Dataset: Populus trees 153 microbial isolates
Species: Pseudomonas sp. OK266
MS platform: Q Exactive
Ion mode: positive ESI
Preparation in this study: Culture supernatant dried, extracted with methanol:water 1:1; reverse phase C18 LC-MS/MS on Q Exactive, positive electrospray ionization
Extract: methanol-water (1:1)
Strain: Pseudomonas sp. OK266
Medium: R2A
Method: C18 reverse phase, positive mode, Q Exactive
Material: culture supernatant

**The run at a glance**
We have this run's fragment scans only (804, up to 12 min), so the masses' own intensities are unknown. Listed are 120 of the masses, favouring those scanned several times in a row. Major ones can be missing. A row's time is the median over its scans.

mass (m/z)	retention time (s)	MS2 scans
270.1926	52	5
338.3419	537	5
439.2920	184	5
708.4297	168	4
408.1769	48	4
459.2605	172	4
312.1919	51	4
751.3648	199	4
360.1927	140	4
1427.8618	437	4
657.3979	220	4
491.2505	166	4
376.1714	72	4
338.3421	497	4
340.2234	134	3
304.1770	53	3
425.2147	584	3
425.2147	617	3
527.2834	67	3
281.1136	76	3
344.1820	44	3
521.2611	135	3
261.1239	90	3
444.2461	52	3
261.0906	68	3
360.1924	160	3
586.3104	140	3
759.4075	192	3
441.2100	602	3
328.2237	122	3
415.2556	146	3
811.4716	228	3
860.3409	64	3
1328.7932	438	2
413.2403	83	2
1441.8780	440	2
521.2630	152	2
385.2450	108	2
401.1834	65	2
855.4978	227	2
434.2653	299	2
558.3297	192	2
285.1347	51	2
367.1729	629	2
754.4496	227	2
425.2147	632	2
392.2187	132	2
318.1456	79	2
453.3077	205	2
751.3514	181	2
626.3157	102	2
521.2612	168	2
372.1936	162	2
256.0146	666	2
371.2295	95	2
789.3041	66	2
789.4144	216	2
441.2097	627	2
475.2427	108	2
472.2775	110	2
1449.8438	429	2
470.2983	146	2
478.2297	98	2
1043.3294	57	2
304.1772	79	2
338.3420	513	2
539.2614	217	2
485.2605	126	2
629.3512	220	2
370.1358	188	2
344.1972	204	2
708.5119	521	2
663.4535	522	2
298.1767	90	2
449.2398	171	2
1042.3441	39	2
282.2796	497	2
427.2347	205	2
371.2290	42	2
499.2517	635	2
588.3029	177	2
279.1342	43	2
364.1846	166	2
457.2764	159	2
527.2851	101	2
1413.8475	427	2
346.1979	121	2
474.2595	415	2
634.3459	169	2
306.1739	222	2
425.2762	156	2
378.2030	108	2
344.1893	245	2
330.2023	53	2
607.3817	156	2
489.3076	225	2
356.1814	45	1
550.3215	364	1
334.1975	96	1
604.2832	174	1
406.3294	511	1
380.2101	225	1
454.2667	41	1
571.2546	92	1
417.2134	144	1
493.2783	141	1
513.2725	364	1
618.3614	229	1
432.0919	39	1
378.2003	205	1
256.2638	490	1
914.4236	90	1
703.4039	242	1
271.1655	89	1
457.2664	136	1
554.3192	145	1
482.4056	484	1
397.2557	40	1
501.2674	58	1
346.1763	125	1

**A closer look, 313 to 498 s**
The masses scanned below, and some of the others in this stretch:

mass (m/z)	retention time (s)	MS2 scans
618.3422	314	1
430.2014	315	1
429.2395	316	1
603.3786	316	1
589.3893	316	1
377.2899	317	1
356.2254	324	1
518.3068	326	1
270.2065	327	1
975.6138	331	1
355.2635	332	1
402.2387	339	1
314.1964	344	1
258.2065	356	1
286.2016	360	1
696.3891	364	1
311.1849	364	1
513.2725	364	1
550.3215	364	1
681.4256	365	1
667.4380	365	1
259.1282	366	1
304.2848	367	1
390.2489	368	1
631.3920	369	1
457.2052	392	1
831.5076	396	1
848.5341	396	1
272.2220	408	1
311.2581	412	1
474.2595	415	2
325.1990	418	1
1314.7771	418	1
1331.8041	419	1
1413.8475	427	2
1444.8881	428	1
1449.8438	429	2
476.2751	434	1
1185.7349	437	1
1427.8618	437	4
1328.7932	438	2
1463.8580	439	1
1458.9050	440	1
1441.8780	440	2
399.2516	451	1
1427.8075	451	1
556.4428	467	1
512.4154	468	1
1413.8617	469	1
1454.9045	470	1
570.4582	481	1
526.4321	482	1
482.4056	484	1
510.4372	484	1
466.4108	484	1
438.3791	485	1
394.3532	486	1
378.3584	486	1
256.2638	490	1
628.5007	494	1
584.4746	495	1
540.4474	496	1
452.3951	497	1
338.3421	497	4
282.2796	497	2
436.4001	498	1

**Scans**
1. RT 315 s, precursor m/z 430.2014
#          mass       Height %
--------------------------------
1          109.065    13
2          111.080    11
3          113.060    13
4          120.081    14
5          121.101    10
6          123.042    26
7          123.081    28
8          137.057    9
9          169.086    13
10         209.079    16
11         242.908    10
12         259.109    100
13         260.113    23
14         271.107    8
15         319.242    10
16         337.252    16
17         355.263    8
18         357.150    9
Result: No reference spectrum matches. No confident formula. Fragments with one fitting formula: 123.081 C8H11O+, 121.101 C9H13+, 113.060 C6H9O2+, 111.080 C7H11O+, 109.065 C7H9O+.

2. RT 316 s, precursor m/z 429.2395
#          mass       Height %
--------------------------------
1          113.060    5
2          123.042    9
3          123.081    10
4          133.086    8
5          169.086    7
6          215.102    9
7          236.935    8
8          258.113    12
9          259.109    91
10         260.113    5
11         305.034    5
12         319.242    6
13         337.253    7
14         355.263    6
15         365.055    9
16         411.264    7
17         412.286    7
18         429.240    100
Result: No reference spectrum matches. No confident formula. Fragments with one fitting formula: 133.086 C6H13O3+, 123.081 C8H11O+, 113.060 C6H9O2+.

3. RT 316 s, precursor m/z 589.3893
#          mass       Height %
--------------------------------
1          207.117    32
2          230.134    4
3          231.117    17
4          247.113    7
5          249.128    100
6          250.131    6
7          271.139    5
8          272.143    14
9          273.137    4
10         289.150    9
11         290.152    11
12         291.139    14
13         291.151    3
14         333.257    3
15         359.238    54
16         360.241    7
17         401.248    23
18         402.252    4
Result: Tentative composition C38H53O5+. Estimated probability 0.55.
Peaks:
207.117 = C16H15+
231.117 = C18H15+
247.113 = C18H15O+
249.128 = C18H17O+
290.152 = C17H22O4+•
291.139 = C20H19O2+
359.238 = C26H31O+
401.248 = C28H33O2+

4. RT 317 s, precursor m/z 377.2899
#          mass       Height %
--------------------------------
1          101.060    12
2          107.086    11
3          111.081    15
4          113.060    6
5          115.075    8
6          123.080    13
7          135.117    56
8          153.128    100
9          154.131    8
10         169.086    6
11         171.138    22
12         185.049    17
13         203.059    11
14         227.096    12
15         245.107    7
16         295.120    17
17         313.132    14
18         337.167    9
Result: Tentative composition C20H41O6+. Estimated probability 0.80.
Peaks:
101.060 = C5H9O2+
107.086 = C8H11+
111.081 = C7H11O+
113.060 = C6H9O2+
115.075 = C6H11O2+
123.080 = C8H11O+
135.117 = C10H15+
153.128 = C10H17O+
169.086 = C9H13O3+
171.138 = C10H19O2+

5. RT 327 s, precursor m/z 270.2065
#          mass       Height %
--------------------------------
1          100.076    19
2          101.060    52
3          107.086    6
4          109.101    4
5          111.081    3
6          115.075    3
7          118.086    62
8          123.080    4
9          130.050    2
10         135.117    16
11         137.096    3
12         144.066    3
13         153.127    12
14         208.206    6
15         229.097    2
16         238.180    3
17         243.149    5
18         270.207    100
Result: Ion C15H28NO3+, likely [M+H]+ of C15H27NO3; structure open. Estimated probability 0.71.
Peaks:
100.076 = C5H10NO+
101.060 = C5H9O2+
107.086 = C8H11+
109.101 = C8H13+
111.081 = C7H11O+
115.075 = C6H11O2+
118.086 = C5H12NO2+
123.080 = C8H11O+
135.117 = C10H15+
137.096 = C9H13O+
144.066 = C6H10NO3+
153.127 = C10H17O+
208.206 = C14H26N+ (CH2O3 lost)
238.180 = C14H24NO2+ (CH4O lost)
270.207 = C15H28NO3+ precursor

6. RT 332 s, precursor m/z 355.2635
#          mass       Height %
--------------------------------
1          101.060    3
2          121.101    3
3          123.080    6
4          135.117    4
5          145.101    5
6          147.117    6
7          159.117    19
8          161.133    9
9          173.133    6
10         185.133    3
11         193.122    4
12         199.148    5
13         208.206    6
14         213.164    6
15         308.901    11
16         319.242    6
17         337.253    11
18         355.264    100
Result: Ion C24H35O2+, likely [M+H-2H2O]+ of C24H38O4; structure open. Estimated probability 0.77.
Peaks:
101.060 = C5H9O2+
121.101 = C9H13+
123.080 = C8H11O+
135.117 = C10H15+
145.101 = C11H13+
147.117 = C11H15+
159.117 = C12H15+
161.133 = C12H17+
173.133 = C13H17+
185.133 = C14H17+
193.122 = C12H17O2+
199.148 = C15H19+
213.164 = C16H21+
319.242 = C24H31+ (2 H2O lost)
337.253 = C24H33O+ (H2O lost)
355.264 = C24H35O2+ precursor

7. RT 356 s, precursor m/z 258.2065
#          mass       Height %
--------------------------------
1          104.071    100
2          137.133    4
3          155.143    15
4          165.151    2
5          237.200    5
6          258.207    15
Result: Ion C14H28NO3+, likely [M+H]+ of C14H27NO3; structure open. Estimated probability 0.75.
Peaks:
104.071 = C4H10NO2+
155.143 = C10H19O+
258.207 = C14H28NO3+ precursor

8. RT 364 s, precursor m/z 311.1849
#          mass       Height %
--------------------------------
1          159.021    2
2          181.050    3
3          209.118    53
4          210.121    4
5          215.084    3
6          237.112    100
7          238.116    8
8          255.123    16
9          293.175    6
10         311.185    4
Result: Ion C17H27O5+, likely [M+H]+ of C17H26O5; structure open. Estimated probability 0.82.
Peaks:
209.118 = C12H17O3+
237.112 = C13H17O4+ (C4H10O lost)
255.123 = C13H19O5+ (C4H8 lost)
293.175 = C17H25O4+ (H2O lost)
311.185 = C17H27O5+ precursor

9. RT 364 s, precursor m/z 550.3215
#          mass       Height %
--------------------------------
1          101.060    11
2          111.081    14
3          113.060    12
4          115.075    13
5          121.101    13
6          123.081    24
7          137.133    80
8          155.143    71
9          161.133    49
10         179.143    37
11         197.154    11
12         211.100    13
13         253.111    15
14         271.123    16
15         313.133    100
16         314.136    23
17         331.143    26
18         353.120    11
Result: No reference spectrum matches. No confident formula. Fragments with one fitting formula: 161.133 C12H17+, 155.143 C10H19O+, 137.133 C10H17+, 123.081 C8H11O+, 121.101 C9H13+, 115.075 C6H11O2+, 113.060 C6H9O2+, 111.081 C7H11O+, 101.060 C5H9O2+.

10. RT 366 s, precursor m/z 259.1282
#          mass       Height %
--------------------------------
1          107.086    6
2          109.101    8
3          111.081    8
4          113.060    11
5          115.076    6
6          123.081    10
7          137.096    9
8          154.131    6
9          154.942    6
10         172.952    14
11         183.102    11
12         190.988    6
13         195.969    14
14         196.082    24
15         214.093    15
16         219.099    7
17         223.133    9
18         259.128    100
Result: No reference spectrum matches. No confident formula. Fragments with one fitting formula: 123.081 C8H11O+, 115.076 C6H11O2+, 113.060 C6H9O2+, 111.081 C7H11O+, 107.086 C8H11+.

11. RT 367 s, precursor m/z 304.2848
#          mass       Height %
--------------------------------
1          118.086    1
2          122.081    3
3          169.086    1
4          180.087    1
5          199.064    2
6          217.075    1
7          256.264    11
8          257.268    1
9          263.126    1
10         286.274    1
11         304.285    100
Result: [M+H]+ of C17H37NO3; a weak lead is N,N-bis(2-hydroxyethyl)tridecan-1-amine oxide, CCCCCCCCCCCCC[N+]([O-])(CCO)CCO or something close to it. Estimated probability 0.66.
Peaks:
118.086 = C5H12NO2+
122.081 = C4H12NO3+
256.264 = C16H34NO+ (CH4O2 lost)
286.274 = C17H36NO2+ (H2O lost)
304.285 = C17H38NO3+ precursor

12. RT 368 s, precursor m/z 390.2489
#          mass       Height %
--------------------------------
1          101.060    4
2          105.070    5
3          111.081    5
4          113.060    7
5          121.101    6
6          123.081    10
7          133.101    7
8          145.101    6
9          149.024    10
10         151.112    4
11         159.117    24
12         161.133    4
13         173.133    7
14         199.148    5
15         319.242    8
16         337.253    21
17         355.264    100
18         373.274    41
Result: Tentative composition C19H36NO7+. This scan alone may not settle the call. Some main peaks are unassigned, so the spectrum may be mixed.

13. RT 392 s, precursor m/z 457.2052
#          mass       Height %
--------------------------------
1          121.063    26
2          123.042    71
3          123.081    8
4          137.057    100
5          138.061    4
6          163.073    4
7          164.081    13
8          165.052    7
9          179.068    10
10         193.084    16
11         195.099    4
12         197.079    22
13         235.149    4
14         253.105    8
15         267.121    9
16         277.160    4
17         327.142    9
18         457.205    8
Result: Ion C20H34NaO10+, likely [M+Na]+ of C20H34O10; structure open. Estimated probability 0.83.
Peaks:
121.063 = C6H10NaO+
123.042 = C5H8NaO2+
123.081 = C8H11O+
137.057 = C6H10NaO2+
165.052 = C7H10NaO3+
179.068 = C8H12NaO3+
193.084 = C9H14NaO3+
195.099 = C9H16NaO3+
197.079 = C8H14NaO4+
235.149 = C18H19+
253.105 = C11H18NaO5+
267.121 = C12H20NaO5+
327.142 = C14H24NaO7+
457.205 = C20H34NaO10+ precursor

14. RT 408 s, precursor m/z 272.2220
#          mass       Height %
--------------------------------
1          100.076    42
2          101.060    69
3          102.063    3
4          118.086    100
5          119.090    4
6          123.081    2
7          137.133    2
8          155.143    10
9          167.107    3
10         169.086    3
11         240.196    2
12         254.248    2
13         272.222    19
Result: Ion C15H30NO3+, likely [M+H]+ of C15H29NO3; structure open. Estimated probability 0.79.
Peaks:
100.076 = C5H10NO+
101.060 = C5H9O2+
118.086 = C5H12NO2+
155.143 = C10H19O+
272.222 = C15H30NO3+ precursor

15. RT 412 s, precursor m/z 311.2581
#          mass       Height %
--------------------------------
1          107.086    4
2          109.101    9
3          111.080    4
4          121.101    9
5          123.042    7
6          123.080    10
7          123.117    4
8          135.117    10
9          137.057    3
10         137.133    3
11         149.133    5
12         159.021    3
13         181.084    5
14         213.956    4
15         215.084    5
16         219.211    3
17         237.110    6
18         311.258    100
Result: Tentatively the lipid MG 16:1 (C19H36O4, [M+H-H2O]+). Estimated probability 0.54.
Peaks:
107.086 = C8H11+
109.101 = C8H13+
111.080 = C7H11O+
121.101 = C9H13+
123.080 = C8H11O+
123.117 = C9H15+
135.117 = C10H15+
137.133 = C10H17+
149.133 = C11H17+
219.211 = C16H27+ (C3H8O3 lost)
311.258 = C19H35O3+ precursor

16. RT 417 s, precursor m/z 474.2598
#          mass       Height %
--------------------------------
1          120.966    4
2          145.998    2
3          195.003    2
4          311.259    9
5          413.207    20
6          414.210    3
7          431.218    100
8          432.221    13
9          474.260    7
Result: Tentatively the lipid LPE 16:1 (C21H42NO7P, [M+Na]+). Estimated probability 0.52.
Peaks:
311.259 = C19H35O3+
413.207 = C19H35NaO6P+ (C2H7NO lost)
431.218 = C19H37NaO7P+ (C2H5N lost)
474.260 = C21H42NNaO7P+ precursor

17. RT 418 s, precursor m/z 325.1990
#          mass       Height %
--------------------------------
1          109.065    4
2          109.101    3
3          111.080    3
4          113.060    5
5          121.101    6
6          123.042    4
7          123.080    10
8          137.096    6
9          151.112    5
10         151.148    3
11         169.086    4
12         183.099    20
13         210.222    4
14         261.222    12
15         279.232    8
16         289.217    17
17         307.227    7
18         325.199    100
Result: Ion C16H30NaO5+, likely [M+Na]+ of C16H30O5; structure open. Estimated probability 0.76.
Peaks:
109.065 = C7H9O+
109.101 = C8H13+
111.080 = C7H11O+
113.060 = C6H9O2+
121.101 = C9H13+
123.042 = C5H8NaO2+
123.080 = C8H11O+
137.096 = C9H13O+
151.112 = C10H15O+
151.148 = C11H19+
169.086 = C9H13O3+
183.099 = C8H16NaO3+
325.199 = C16H30NaO5+ precursor

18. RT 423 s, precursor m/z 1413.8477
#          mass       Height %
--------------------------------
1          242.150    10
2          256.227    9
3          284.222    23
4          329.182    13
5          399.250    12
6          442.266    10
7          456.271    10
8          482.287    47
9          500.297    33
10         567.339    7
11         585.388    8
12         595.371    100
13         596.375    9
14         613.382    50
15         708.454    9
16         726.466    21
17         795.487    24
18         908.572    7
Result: Tentative composition C66H117N12O21+. Another ion of the same compound would help confirm this. Some main peaks are unassigned, so the spectrum may be mixed.

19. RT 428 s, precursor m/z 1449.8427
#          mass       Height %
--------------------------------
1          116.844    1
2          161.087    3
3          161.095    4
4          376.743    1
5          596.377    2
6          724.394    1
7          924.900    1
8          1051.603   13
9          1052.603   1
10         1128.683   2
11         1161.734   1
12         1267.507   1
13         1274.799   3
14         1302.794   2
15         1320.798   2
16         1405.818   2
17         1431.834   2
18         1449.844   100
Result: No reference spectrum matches. No confident formula. Neutral losses: H2O to 1431.834, C5H7NO3 to 1320.798.

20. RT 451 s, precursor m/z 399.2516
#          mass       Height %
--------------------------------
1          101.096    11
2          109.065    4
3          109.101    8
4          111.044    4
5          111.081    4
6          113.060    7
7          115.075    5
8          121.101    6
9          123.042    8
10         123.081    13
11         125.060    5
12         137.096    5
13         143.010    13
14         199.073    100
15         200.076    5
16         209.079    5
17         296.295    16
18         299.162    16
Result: [M+H]+ of C18H39O7P, probably Tri(butoxyethyl)phosphate, CCCCOCCOP(=O)(OCCOCCCC)OCCOCCCC. Estimated probability 0.89. Class: Organic phosphoric acids and derivatives.
Peaks:
101.096 = C6H13O+ (piece *CCOCCCC)
109.065 = C7H9O+
109.101 = C8H13+
113.060 = C6H9O2+
115.075 = C6H11O2+
121.101 = C9H13+
123.081 = C8H11O+
125.060 = C7H9O2+
137.096 = C9H13O+
143.010 = C2H8O5P+
199.073 = C6H16O5P+
299.162 = C12H28O6P+ (piece *OP(=O)(OCCOCCCC)OCCOCCCC)
Ranked candidates for C18H39O7P [M+H]+:
Tri(butoxyethyl)phosphate, CCCCOCCOP(=O)(OCCOCCCC)OCCOCCCC: 0.89
other: 0.11

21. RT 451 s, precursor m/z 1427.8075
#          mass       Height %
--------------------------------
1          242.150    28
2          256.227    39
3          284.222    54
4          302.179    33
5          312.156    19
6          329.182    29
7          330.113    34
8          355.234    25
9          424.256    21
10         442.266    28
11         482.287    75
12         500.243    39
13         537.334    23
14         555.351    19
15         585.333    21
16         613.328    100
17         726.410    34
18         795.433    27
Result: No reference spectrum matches. No confident formula.

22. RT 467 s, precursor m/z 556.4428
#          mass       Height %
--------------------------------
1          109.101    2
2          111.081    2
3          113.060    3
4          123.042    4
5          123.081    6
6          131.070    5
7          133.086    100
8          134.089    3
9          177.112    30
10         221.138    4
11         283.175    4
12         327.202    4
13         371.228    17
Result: [M+NH4]+ of C28H58O9; a weak lead is Octaethylene glycol monododecyl ether, CCCCCCCCCCCCOCCOCCOCCOCCOCCOCCOCCOCCO or something close to it. Estimated probability 0.67. Class: Organooxygen compounds.
Peaks:
123.081 = C8H11O+
131.070 = C6H11O3+
133.086 = C6H13O3+
177.112 = C8H17O4+
221.138 = C10H21O5+
371.228 = C16H35O9+

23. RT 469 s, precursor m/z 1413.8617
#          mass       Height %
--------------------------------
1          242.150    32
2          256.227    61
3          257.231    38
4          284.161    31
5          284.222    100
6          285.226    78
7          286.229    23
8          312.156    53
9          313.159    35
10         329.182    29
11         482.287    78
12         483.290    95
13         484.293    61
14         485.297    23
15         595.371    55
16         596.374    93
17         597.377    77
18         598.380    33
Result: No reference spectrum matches. No confident formula.

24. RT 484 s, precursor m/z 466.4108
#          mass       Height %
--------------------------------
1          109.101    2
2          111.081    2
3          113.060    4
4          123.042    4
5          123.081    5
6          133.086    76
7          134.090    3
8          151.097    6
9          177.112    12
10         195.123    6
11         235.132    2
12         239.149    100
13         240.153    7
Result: Tentative composition C25H56NO6+. Estimated probability 0.57.
Peaks:
123.081 = C8H11O+
151.097 = C6H15O4+
195.123 = C8H19O5+
239.149 = C10H23O6+
Ranked candidates for C25H52O6 [M+NH4]+:
CCCCCCCCCCCCCCCOCCOCCOCCOCCOCCO: 0.22
CCCCCCCCCCCCCC(C)OCCOCCOCCOCCOCCO (in silico): 0.03
other: 0.75

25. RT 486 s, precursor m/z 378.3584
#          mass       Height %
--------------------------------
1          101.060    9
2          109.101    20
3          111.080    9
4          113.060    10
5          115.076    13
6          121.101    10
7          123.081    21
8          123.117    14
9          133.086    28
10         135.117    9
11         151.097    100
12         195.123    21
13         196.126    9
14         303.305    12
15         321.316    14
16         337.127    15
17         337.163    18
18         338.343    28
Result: [M+NH4]+ of C21H44O4; a weak lead is 2-[2-(2-pentadecoxyethoxy)ethoxy]ethanol, CCCCCCCCCCCCCCCOCCOCCOCCO or something close to it. Estimated probability 0.53.
Peaks:
101.060 = C5H9O2+
109.101 = C8H13+
111.080 = C7H11O+
113.060 = C6H9O2+
115.076 = C6H11O2+
121.101 = C9H13+
123.081 = C8H11O+
123.117 = C9H15+
135.117 = C10H15+
151.097 = C6H15O4+

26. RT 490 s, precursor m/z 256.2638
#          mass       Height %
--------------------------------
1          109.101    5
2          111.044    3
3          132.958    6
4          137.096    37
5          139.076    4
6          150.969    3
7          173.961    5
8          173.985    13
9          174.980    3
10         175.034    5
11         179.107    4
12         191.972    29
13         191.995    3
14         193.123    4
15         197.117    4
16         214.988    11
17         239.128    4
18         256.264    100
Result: Tentative composition C16H34NO+. This spectrum alone may not be enough to confirm it.

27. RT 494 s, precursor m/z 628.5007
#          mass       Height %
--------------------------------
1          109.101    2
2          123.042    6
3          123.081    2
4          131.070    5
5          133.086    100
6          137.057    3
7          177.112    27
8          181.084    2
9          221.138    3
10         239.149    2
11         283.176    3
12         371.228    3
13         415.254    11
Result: [M+NH4]+ of C32H66O10; a weak lead is CCCCCCCCCCCCCCOCCOCCOCCOCCOCCOCCOCCOCCOCCO or something close to it. Estimated probability 0.52.
Peaks:
131.070 = C6H11O3+
133.086 = C6H13O3+
177.112 = C8H17O4+
415.254 = C18H39O10+

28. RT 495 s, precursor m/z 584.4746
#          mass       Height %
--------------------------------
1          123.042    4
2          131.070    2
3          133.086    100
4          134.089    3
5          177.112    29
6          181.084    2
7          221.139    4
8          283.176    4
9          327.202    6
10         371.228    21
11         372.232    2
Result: Tentative composition C30H66NO9+. Estimated probability 0.66.
Peaks:
133.086 = C6H13O3+
177.112 = C8H17O4+
283.176 = C12H27O7+
327.202 = C14H31O8+
371.228 = C16H35O9+
Ranked candidates for C30H62O9 [M+NH4]+:
CCCCCCCCCCCCCCOCCOCCOCCOCCOCCOCCOCCOCCO: 0.47
other: 0.53

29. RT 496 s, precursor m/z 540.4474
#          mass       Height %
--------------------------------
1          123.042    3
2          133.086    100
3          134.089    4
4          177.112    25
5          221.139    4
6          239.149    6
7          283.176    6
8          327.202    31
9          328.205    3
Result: [M+NH4]+ of C28H58O8; a weak lead is CCCCCCCCCCCCCCOCCOCCOCCOCCOCCOCCOCCO or something close to it. Estimated probability 0.51. Class: Organooxygen compounds.
Peaks:
239.149 = C10H23O6+
283.176 = C12H27O7+
327.202 = C14H31O8+

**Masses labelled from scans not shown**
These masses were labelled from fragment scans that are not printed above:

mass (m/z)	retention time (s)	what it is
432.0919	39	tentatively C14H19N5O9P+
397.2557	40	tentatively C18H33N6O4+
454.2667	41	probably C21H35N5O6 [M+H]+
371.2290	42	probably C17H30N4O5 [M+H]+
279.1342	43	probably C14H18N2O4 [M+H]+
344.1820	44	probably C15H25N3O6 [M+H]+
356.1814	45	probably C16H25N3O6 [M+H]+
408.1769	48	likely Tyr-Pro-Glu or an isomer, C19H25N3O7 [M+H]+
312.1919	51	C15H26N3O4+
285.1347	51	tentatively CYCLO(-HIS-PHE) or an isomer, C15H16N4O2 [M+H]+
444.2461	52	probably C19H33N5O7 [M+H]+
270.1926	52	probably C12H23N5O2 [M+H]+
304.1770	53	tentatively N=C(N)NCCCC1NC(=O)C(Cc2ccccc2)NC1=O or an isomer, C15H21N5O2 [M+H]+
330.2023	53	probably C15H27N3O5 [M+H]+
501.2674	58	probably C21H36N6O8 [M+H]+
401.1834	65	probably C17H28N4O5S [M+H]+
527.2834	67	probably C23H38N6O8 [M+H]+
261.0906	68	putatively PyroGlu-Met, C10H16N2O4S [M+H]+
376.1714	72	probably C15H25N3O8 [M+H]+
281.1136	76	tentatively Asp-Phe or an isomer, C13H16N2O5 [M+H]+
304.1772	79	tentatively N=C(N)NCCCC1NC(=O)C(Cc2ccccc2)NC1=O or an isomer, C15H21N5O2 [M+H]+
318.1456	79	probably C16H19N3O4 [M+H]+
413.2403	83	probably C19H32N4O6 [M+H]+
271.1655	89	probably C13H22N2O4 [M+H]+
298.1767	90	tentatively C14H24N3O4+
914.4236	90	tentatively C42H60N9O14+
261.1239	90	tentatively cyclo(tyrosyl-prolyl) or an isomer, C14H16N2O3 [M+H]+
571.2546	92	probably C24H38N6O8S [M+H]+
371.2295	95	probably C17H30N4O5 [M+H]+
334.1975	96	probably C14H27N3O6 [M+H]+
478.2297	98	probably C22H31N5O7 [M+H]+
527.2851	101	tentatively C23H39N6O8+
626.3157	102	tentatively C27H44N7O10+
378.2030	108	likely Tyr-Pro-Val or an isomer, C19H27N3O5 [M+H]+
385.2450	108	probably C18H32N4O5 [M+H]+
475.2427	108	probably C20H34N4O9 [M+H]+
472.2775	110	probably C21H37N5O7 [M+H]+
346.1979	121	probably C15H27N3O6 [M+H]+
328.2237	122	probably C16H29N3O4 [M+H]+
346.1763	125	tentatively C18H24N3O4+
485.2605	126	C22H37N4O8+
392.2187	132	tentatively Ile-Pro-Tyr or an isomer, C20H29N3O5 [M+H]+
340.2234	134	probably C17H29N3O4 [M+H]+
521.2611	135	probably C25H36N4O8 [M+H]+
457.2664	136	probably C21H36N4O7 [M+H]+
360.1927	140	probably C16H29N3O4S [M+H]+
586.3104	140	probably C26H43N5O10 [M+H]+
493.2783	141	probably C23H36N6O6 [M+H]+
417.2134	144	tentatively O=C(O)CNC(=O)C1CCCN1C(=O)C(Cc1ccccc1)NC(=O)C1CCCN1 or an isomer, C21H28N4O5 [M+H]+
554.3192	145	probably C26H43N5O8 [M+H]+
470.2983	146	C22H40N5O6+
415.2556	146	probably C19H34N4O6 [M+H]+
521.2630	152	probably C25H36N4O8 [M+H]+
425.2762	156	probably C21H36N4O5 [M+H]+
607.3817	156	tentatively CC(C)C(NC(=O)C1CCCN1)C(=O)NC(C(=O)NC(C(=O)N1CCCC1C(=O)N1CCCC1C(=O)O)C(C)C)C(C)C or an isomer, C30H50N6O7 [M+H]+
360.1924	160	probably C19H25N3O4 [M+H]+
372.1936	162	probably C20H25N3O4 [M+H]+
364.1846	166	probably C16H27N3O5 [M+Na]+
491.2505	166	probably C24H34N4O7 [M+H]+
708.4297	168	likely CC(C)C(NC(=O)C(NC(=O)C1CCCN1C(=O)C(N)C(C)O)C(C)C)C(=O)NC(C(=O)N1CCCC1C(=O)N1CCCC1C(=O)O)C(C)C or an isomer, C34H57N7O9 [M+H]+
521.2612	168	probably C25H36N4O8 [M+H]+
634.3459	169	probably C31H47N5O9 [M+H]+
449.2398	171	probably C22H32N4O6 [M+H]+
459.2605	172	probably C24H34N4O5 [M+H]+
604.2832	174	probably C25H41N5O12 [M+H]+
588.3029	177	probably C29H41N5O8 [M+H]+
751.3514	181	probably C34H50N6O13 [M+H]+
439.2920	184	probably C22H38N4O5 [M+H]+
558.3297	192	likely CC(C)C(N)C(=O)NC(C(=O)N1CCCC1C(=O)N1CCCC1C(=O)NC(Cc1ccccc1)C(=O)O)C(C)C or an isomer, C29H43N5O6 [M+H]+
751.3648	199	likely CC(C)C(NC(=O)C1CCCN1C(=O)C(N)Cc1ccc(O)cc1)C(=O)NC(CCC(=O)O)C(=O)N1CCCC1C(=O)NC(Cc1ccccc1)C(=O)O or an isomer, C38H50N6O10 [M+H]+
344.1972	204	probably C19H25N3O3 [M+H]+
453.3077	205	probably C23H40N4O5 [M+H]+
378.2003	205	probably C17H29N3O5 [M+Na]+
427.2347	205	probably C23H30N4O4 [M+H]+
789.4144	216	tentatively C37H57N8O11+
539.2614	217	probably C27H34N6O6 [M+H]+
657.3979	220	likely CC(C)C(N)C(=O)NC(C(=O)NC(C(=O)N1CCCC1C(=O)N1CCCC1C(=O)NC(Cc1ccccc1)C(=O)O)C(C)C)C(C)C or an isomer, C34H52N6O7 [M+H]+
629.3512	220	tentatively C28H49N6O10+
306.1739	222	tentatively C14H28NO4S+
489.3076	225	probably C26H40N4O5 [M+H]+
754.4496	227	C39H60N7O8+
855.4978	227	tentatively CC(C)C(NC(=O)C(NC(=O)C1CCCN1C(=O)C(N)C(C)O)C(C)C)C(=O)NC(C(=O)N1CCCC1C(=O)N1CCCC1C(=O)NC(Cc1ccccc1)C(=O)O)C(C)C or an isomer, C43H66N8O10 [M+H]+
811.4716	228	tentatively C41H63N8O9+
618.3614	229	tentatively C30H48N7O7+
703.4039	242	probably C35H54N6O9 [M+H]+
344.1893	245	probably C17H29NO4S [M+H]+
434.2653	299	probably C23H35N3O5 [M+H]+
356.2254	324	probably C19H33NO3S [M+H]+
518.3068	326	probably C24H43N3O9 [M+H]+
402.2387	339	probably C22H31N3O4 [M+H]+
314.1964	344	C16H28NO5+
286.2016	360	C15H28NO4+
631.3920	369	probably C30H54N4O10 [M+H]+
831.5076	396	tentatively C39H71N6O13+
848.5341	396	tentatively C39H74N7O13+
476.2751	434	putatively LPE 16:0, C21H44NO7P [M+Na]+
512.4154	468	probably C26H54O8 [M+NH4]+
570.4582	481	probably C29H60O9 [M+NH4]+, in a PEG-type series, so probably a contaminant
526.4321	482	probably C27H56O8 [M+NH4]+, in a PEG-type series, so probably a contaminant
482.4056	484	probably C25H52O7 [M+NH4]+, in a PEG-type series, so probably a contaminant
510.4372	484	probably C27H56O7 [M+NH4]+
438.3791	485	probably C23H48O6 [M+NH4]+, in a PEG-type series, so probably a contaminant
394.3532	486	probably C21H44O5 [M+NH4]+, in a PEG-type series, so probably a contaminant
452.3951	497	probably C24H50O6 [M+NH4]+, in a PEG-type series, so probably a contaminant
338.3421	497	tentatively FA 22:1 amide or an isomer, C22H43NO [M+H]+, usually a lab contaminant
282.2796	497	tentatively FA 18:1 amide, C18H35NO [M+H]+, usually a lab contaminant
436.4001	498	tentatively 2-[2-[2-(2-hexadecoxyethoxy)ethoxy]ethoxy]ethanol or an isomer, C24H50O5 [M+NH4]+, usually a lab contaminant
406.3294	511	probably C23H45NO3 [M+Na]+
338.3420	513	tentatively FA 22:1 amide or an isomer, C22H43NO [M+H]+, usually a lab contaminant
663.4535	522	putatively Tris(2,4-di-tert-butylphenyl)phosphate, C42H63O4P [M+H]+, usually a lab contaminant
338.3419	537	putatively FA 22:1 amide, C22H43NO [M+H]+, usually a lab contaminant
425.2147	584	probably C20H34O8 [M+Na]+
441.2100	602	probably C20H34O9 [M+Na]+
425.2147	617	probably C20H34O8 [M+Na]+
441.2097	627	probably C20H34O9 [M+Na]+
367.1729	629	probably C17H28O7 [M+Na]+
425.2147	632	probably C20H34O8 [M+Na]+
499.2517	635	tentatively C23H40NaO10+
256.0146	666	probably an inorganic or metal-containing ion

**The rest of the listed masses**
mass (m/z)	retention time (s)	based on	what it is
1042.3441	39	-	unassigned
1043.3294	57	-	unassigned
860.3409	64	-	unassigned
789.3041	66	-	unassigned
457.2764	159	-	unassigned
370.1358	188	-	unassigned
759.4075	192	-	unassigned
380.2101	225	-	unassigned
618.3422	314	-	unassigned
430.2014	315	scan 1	unassigned
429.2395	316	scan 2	unassigned
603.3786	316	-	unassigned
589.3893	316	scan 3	tentatively C38H53O5+
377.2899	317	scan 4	tentatively C20H41O6+
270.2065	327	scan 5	probably C15H27NO3 [M+H]+
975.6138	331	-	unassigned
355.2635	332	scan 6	probably C24H38O4 [M+H-2H2O]+
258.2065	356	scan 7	probably C14H27NO3 [M+H]+
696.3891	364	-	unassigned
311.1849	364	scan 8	probably C17H26O5 [M+H]+
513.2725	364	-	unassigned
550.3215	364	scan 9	unassigned
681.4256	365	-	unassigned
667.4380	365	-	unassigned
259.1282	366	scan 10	unassigned
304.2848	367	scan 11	tentatively N,N-bis(2-hydroxyethyl)tridecan-1-amine oxide or an isomer, C17H37NO3 [M+H]+, usually a lab contaminant
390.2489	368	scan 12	tentatively C19H36NO7+ (the spectrum may be mixed)
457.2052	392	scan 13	probably C20H34O10 [M+Na]+
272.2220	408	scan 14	probably C15H29NO3 [M+H]+
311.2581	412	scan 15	tentatively MG 16:1, C19H36O4 [M+H-H2O]+
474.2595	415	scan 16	tentatively LPE 16:1, C21H42NO7P [M+Na]+
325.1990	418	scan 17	probably C16H30O5 [M+Na]+
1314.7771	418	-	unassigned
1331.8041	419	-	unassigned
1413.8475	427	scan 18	tentatively C66H117N12O21+ (the spectrum may be mixed)
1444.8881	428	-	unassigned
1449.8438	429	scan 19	unassigned
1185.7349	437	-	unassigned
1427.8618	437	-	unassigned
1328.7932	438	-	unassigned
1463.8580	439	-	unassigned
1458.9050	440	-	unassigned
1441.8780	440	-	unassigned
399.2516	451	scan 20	likely Tri(butoxyethyl)phosphate, C18H39O7P [M+H]+, usually a lab contaminant
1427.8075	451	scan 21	unassigned
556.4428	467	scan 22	tentatively Octaethylene glycol monododecyl ether or an isomer, C28H58O9 [M+NH4]+, usually a lab contaminant
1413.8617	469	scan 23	unassigned
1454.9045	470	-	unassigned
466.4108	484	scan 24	tentatively C25H56NO6+
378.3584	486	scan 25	tentatively 2-[2-(2-pentadecoxyethoxy)ethoxy]ethanol or an isomer, C21H44O4 [M+NH4]+, usually a lab contaminant
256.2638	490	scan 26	tentatively C16H34NO+
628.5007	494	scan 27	tentatively CCCCCCCCCCCCCCOCCOCCOCCOCCOCCOCCOCCOCCOCCO or an isomer, C32H66O10 [M+NH4]+, usually a lab contaminant
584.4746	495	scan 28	tentatively C30H66NO9+, in a PEG-type series, so probably a contaminant
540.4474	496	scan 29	tentatively CCCCCCCCCCCCCCOCCOCCOCCOCCOCCOCCOCCO or an isomer, C28H58O8 [M+NH4]+, usually a lab contaminant
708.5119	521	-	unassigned